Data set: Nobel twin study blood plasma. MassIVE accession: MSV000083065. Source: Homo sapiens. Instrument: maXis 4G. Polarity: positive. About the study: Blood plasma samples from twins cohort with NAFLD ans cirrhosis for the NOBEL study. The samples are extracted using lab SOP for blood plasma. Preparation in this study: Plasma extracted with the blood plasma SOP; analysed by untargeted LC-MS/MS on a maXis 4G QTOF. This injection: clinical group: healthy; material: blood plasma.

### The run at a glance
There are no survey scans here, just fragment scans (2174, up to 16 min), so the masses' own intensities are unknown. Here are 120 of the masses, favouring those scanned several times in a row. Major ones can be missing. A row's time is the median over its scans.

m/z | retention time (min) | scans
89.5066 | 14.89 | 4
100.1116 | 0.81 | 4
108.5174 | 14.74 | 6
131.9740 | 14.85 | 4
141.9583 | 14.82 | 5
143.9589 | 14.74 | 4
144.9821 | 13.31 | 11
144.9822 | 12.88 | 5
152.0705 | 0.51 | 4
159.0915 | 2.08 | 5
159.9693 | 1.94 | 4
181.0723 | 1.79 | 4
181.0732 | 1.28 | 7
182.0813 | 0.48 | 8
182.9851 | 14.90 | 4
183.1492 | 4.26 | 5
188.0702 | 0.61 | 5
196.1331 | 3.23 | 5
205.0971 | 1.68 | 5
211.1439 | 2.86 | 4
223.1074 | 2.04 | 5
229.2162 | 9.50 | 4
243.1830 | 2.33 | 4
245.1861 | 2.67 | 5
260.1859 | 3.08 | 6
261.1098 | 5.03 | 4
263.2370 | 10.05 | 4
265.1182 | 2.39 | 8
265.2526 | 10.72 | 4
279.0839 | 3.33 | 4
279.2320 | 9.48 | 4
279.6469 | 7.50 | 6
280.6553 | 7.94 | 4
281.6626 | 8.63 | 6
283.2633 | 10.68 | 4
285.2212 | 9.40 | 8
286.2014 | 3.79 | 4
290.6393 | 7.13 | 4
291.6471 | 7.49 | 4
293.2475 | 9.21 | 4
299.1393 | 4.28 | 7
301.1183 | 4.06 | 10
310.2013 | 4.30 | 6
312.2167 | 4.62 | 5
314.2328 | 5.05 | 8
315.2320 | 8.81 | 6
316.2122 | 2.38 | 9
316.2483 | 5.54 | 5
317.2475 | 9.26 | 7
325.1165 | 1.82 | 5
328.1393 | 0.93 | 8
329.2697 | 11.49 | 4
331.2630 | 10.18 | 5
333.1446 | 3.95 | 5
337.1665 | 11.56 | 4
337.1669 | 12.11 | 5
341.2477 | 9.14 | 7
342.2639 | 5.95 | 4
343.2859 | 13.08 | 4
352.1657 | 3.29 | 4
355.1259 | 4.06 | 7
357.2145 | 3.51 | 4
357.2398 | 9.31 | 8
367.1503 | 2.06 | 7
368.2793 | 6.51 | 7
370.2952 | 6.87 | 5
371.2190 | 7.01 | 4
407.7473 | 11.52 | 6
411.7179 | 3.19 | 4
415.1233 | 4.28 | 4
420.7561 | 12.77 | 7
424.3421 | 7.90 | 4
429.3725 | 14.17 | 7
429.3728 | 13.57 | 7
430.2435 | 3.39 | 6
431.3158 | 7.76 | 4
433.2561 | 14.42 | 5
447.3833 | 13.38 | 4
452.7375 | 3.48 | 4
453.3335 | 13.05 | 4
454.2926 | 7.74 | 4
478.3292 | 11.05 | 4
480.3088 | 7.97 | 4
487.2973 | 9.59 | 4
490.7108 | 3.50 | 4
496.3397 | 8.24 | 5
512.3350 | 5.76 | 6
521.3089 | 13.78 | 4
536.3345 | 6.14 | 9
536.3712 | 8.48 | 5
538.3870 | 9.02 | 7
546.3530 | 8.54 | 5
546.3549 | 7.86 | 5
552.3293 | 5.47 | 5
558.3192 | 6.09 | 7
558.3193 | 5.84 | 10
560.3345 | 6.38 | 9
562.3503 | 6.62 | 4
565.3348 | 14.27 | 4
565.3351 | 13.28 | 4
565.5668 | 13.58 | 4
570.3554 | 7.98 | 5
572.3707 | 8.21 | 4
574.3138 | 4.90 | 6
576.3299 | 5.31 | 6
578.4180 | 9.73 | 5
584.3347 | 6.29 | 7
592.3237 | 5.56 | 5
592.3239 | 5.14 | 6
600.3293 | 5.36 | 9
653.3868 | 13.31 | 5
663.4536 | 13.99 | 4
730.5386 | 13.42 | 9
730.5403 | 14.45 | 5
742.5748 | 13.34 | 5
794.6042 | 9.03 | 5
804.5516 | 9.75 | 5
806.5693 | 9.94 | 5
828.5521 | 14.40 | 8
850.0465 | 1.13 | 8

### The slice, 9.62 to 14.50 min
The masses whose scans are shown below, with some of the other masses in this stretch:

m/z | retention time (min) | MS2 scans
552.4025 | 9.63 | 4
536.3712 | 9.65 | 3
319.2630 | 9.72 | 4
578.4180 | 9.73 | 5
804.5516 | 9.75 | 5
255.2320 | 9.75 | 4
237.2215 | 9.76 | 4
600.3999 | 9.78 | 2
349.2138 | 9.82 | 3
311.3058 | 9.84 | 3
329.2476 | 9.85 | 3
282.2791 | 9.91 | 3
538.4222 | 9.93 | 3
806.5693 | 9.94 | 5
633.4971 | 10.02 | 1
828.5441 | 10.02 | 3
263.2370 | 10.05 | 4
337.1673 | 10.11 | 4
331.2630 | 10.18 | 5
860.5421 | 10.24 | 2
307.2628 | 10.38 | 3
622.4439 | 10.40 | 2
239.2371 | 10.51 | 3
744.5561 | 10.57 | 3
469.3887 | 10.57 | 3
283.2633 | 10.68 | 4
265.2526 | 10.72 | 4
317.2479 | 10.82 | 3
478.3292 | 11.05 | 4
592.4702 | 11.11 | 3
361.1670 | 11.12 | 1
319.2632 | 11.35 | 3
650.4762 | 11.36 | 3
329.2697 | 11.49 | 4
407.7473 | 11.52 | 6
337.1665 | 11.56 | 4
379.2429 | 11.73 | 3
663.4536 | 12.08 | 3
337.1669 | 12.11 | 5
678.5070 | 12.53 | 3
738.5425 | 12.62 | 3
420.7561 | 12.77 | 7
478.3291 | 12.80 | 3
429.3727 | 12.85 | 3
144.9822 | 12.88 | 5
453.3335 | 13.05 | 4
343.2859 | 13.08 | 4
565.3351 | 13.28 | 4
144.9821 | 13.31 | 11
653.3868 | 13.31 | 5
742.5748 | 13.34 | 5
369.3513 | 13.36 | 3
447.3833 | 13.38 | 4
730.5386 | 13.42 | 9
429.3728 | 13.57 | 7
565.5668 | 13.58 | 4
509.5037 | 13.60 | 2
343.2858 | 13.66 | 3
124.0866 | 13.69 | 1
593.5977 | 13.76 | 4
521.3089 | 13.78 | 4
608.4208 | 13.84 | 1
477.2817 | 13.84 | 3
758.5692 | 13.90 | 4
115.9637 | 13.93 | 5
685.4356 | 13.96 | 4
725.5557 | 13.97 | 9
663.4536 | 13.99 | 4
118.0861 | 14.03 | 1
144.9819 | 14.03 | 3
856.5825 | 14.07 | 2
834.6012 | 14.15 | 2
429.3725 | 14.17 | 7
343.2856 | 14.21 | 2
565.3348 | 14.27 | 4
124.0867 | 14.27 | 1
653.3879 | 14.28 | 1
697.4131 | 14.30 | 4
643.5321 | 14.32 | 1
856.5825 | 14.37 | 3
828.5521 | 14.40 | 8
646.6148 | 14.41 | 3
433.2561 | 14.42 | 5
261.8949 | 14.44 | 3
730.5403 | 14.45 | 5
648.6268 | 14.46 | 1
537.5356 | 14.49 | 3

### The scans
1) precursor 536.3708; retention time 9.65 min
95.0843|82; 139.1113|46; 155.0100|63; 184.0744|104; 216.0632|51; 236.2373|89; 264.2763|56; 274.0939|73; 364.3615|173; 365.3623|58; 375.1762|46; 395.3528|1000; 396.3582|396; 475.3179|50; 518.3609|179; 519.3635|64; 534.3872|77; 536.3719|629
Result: Composition C27H55NO7P+; not identified further. (p = 0.96). Likely class: Glycerophospholipids.
Peak assignments: m/z 536.3719 C27H55NO7P+ (precursor); m/z 518.3609 C27H53NO6P+ (loss of H2O); m/z 475.3179 C25H48O6P+ (loss of C2H7NO); m/z 395.3528 C25H47O3+ (loss of C2H8NO4P); m/z 236.2373 C16H30N+; m/z 216.0632 C5H15NO6P+; m/z 155.0100 C3H8O5P+; m/z 139.1113 C9H15O+

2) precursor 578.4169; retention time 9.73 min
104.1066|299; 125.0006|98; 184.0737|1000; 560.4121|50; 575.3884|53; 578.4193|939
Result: Level 3: LPC 22:1 | C30H60NO7P | [M+H]+.
Peak assignments: m/z 578.4193 C30H61NO7P+ (precursor); m/z 125.0006 C2H6O4P+; m/z 104.1066 C5H14NO+

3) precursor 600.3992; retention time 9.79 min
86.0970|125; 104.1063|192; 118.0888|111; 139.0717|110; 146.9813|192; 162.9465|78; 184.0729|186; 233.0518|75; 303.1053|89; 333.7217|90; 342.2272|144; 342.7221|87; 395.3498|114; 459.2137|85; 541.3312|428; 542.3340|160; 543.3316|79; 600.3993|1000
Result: Appears at about the same time as scan 2, and the two masses fit one molecule, C30H60NO7P, as [M+H]+ there and [M+Na]+ here. That would make the ion C30H60NNaO7P+.

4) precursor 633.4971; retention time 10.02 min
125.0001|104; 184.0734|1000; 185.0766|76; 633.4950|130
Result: Fragments are those of a sphingomyelin. Mass fits SM 29:1;O2, C34H69N2O6P, as [M+H]+. Only the total of carbons and double bonds is known.
Peak assignments: m/z 633.4950 C34H70N2O6P+ (precursor); m/z 125.0001 C2H6O4P+

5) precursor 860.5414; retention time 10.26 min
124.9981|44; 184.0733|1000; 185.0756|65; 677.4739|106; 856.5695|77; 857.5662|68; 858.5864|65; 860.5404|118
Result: Composition C46H80NNaO10P+; not identified further. (p = 0.94) Likely class: Glycerophospholipids. Another ion of the same compound would help confirm this.

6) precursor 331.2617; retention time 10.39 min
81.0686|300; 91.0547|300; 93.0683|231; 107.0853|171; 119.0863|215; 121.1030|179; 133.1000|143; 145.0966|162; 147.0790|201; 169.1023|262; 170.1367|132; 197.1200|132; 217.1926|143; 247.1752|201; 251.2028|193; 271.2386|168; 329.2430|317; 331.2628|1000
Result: Composition C22H35O2+; not identified further. This scan alone may not settle the call.

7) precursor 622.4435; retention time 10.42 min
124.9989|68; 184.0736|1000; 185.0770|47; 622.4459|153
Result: Composition C32H65NO8P+; not identified further. (p = 0.99). Likely class: Glycerophospholipids.
Peak assignments: m/z 622.4459 C32H65NO8P+ (precursor); m/z 124.9989 C2H6O4P+

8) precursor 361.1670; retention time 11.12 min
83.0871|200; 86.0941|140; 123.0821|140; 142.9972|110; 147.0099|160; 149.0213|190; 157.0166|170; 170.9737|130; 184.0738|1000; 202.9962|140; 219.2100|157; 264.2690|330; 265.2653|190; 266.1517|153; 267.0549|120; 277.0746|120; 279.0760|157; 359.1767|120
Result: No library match. Formula: undetermined. By mass alone: 142.9972 C5H3O5+.

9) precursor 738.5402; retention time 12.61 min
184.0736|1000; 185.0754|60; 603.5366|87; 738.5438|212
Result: [M+H]+ of PC O-34:5, C42H76NO7P (rule-based lipid annotation). Only the total of carbons and double bonds is known.

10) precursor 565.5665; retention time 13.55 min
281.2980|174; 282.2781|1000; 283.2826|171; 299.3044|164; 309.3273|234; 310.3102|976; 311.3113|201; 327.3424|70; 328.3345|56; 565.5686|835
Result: [M+H]+ of C36H72N2O2; probably N-[2-(hexadecanoylamino)ethyl]octadecanamide, CCCCCCCCCCCCCCCCCC(=O)NCCNC(=O)CCCCCCCCCCCCCCC or a near isomer. (p = 0.72).
Peak assignments: m/z 565.5686 C36H73N2O2+ (precursor); m/z 310.3102 C20H40NO+; m/z 299.3044 C18H39N2O+; m/z 282.2781 C18H36NO+

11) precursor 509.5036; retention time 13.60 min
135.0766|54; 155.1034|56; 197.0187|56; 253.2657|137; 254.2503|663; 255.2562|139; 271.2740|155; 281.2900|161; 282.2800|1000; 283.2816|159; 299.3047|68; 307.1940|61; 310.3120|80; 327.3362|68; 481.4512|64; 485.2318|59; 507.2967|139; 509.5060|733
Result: Best ion formula, uncertain: C32H65N2O2+.

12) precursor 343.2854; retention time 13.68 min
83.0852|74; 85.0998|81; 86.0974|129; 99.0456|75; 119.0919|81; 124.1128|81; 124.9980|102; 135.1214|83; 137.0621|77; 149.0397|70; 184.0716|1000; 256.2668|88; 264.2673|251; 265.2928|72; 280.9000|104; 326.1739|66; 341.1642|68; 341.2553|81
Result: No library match. Formula: undetermined. By mass alone: 83.0852 C6H11+.

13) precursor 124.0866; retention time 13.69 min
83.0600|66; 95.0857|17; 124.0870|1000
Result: Composition C6H10N3+; not identified further. This scan alone may not settle the call. (p = 0.96).
Peak assignments: m/z 124.0870 C6H10N3+ (precursor); m/z 83.0600 C4H7N2+ (loss of C2H3N)

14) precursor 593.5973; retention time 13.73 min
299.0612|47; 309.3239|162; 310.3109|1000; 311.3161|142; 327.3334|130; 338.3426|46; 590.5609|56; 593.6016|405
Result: Tentatively CCCCCCCCCCCCCCCCCC(=O)NCCNC(=O)CCCCCCCCCCCCCCCCC or a related isomer (C38H76N2O2, [M+H]+). This scan alone may not settle the call. (p = 0.62).
Peak assignments: m/z 593.6016 C38H77N2O2+ (precursor); m/z 310.3109 C20H40NO+

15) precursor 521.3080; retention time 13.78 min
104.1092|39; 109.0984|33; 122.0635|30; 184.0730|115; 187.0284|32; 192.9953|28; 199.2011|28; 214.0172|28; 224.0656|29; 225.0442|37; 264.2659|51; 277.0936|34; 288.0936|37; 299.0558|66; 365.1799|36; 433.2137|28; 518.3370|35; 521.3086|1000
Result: Likely siloxane background ion. This scan alone may not settle the call. (p = 0.93)

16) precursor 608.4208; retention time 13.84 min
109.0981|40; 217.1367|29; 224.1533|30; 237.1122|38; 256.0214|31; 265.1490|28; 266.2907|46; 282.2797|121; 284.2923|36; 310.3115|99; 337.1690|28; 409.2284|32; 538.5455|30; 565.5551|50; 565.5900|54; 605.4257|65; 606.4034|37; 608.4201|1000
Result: Best ion formula, uncertain: C36H60NNaO3P+. Another ion of the same compound would help confirm this.

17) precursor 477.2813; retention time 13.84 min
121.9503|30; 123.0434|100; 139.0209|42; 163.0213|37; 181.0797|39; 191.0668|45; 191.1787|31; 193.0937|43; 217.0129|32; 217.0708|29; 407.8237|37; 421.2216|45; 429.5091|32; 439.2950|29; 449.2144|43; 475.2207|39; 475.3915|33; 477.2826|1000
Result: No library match. Formula: undetermined.

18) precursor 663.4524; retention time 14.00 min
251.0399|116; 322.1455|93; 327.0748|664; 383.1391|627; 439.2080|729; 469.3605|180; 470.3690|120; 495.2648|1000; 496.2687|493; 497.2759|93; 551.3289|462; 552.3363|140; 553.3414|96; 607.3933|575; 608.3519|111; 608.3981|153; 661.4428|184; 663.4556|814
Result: Tentatively Tris(2,4-di-tert-butylphenyl)phosphate, CC(C)(C)c1ccc(OP(=O)(Oc2ccc(C(C)(C)C)cc2C(C)(C)C)Oc2ccc(C(C)(C)C)cc2C(C)(C)C)c(C(C)(C)C)c1 or a related isomer (C42H63O4P, [M+H]+).

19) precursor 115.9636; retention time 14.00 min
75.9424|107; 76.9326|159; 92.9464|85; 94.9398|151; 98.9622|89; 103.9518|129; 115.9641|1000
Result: Likely inorganic or metal-containing ion. (p = 0.80)

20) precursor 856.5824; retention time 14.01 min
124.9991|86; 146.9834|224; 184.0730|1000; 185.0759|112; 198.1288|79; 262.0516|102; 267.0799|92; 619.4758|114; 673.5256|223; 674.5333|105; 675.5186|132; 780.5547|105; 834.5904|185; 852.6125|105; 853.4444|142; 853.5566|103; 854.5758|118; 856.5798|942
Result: Tentatively the lipid PC 42:9 (C50H82NO8P, [M+H]+).

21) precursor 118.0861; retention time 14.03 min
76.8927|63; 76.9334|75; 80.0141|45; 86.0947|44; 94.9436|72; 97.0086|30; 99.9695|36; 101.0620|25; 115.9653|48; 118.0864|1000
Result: Best ion formula, uncertain: C5H12NO2+.

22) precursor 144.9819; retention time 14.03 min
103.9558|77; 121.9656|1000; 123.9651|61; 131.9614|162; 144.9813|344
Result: Likely inorganic or metal-containing ion. (p = 0.80)

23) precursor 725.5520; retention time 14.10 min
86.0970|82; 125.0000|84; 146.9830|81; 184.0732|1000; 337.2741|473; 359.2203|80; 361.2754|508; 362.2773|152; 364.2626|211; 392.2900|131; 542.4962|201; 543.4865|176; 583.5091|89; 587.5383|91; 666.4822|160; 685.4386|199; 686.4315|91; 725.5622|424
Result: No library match. Formula: undetermined.

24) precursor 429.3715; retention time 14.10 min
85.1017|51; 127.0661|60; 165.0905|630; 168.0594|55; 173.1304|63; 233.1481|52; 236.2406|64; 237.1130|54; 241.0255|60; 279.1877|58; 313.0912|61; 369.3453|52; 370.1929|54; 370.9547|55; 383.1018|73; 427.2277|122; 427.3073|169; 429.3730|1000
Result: Composition C29H49O2+; not identified further. This scan alone may not settle the call. (p = 0.94).
Peak assignments: m/z 429.3730 C29H49O2+ (precursor); m/z 165.0905 C10H13O2+; m/z 85.1017 C6H13+

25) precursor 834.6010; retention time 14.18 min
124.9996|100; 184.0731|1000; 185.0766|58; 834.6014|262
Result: Lipid PC 40:6 (C48H84NO8P, [M+H]+); chains and positions are not fixed. (p = 0.98).
Peak assignments: m/z 834.6014 C48H85NO8P+ (precursor); m/z 124.9996 C2H6O4P+

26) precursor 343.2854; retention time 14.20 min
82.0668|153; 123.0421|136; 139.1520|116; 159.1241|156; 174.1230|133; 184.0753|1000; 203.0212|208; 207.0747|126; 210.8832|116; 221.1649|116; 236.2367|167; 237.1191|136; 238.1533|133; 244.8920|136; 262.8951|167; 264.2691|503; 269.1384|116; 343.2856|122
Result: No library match. Formula: undetermined.

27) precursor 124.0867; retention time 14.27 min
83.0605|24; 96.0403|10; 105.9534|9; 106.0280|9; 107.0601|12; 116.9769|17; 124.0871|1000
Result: Composition C6H10N3+; not identified further. This scan alone may not settle the call.

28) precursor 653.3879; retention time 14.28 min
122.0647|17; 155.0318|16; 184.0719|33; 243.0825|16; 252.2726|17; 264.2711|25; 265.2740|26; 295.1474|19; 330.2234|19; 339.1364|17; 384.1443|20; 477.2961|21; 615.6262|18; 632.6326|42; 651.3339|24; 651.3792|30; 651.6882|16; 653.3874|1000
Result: Likely siloxane background ion. This scan alone may not settle the call. (p = 0.81)

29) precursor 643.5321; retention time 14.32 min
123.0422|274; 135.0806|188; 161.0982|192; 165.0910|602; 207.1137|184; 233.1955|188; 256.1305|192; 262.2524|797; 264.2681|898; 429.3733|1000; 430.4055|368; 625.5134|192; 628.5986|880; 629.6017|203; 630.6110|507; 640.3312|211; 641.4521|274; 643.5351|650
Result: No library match. Formula: undetermined. By mass alone: 165.0910 C10H13O2+, 135.0806 C9H11O+.

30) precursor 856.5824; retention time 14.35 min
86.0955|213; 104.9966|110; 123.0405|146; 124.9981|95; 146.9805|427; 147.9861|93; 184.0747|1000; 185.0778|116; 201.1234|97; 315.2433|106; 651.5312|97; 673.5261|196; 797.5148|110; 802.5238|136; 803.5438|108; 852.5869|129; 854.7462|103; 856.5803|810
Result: Best ion formula, uncertain: C48H84NNaO8P+. (p = 0.64). Likely class: Glycerophospholipids.
Peak assignments: m/z 856.5803 C48H84NNaO8P+ (precursor); m/z 123.0405 C5H8NaO2+; m/z 86.0955 C5H12N+

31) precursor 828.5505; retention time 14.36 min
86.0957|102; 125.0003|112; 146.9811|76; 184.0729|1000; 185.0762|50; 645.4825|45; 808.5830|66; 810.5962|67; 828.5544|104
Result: Likely the lipid PC 40:9 (C48H78NO8P, [M+H]+). (p = 0.87).
Peak assignments: m/z 828.5544 C48H79NO8P+ (precursor); m/z 645.4825 C36H70O7P+ (loss of C12H9NO); m/z 125.0003 C2H6O4P+; m/z 86.0957 C5H12N+

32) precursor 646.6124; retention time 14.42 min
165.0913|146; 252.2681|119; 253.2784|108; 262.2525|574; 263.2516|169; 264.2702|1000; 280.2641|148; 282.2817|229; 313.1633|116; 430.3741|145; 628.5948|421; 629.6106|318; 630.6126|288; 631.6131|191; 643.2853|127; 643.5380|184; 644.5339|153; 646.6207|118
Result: Composition C42H80NO3+; not identified further. This scan alone may not settle the call.

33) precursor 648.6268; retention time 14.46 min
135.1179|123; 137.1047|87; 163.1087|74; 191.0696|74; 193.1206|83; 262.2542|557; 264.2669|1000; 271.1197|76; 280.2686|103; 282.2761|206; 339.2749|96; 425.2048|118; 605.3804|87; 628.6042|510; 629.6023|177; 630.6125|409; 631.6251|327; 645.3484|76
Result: Best ion formula, uncertain: C42H82NO3+.

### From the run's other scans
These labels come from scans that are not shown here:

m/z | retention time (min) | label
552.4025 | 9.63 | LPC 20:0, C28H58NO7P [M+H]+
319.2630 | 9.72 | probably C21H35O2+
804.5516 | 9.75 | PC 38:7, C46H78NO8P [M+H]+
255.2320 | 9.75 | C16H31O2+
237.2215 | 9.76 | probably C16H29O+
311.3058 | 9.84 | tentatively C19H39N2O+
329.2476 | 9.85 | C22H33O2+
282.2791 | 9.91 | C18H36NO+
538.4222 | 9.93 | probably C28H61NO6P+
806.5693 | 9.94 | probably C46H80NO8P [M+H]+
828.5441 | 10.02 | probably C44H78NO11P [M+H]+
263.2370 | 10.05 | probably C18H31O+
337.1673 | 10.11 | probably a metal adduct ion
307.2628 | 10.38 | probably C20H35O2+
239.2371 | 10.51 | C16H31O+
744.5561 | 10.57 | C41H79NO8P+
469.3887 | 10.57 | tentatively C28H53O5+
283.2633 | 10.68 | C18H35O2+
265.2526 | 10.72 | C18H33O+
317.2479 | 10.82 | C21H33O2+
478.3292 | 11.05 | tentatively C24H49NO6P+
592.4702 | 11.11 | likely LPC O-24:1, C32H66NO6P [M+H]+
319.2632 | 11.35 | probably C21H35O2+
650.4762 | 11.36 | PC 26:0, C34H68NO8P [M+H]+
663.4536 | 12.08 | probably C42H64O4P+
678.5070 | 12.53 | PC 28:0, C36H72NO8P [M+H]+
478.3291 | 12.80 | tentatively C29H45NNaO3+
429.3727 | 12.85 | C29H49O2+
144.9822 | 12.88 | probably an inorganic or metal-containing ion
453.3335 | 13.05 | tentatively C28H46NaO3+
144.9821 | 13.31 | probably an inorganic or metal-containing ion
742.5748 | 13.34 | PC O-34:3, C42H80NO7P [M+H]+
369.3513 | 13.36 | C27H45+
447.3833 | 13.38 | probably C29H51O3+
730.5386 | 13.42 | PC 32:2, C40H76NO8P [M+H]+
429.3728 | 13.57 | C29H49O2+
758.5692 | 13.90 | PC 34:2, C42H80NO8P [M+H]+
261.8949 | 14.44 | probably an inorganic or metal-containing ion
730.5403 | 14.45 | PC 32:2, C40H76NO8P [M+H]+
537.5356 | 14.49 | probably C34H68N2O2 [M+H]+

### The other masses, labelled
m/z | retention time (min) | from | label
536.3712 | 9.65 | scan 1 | C27H55NO7P+
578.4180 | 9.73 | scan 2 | LPC 22:1, C30H60NO7P [M+H]+
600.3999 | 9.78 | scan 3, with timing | probably [M+Na]+ of the molecule that gives 578.4180 (LPC 22:1)
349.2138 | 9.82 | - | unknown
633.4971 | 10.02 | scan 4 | SM 29:1;O2, C34H69N2O6P [M+H]+
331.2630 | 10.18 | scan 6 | probably C22H35O2+
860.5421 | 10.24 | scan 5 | probably C46H80NNaO10P+
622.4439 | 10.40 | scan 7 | C32H65NO8P+
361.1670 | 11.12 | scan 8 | unknown
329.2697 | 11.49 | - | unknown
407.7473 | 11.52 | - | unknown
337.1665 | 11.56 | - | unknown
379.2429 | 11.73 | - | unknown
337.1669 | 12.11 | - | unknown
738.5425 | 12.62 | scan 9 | PC O-34:5, C42H76NO7P [M+H]+
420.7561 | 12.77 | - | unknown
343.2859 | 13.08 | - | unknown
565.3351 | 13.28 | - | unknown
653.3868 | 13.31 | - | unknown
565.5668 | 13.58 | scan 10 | likely N-[2-(hexadecanoylamino)ethyl]octadecanamide or an isomer, C36H72N2O2 [M+H]+, usually a lab contaminant
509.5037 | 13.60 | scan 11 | tentatively C32H65N2O2+
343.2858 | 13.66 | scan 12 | unknown
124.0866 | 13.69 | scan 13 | probably C6H10N3+
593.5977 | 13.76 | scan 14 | tentatively CCCCCCCCCCCCCCCCCC(=O)NCCNC(=O)CCCCCCCCCCCCCCCCC or an isomer, C38H76N2O2 [M+H]+, usually a lab contaminant
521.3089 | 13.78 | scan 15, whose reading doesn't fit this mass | unknown
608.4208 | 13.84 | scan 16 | tentatively C36H60NNaO3P+
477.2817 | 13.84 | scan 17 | unknown
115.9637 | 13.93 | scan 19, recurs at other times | probably an inorganic or metal-containing ion (perhaps background, or a peak's tail)
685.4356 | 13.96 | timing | probably [M+Na]+ of the molecule that gives 663.4536 (tentatively Tris(2,4-di-tert-butylphenyl)phosphate or an isomer), usually a lab contaminant
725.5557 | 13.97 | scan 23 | unknown
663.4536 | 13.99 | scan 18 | tentatively Tris(2,4-di-tert-butylphenyl)phosphate or an isomer, C42H63O4P [M+H]+, usually a lab contaminant
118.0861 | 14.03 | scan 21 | tentatively C5H12NO2+
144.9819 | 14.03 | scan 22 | probably an inorganic or metal-containing ion
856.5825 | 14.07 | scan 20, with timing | tentatively PC 42:9, C50H82NO8P [M+H]+, though it may just be [M+Na]+ of the molecule that gives 834.6012 (PC 40:6)
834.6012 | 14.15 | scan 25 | PC 40:6, C48H84NO8P [M+H]+
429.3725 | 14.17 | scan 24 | probably C29H49O2+
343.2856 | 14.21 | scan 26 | unknown
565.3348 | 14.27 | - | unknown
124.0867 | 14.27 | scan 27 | probably C6H10N3+
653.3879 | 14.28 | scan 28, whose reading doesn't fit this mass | unknown
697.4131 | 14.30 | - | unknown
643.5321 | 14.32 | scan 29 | unknown
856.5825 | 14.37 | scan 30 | tentatively C48H84NNaO8P+
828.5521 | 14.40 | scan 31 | likely PC 40:9, C48H78NO8P [M+H]+
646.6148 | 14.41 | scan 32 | probably C42H80NO3+
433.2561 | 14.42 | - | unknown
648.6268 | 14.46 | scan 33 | tentatively C42H82NO3+

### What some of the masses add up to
- At 9.73 min, 2 masses probably come from one molecule, LPC 22:1 (C30H60NO7P): 578.4180 [M+H]+ and 600.3999 [M+Na]+.
- At 13.99 min, 2 masses probably come from one molecule, tentatively Tris(2,4-di-tert-butylphenyl)phosphate or an isomer (C42H63O4P), usually a lab contaminant: 663.4536 [M+H]+ and 685.4356 [M+Na]+.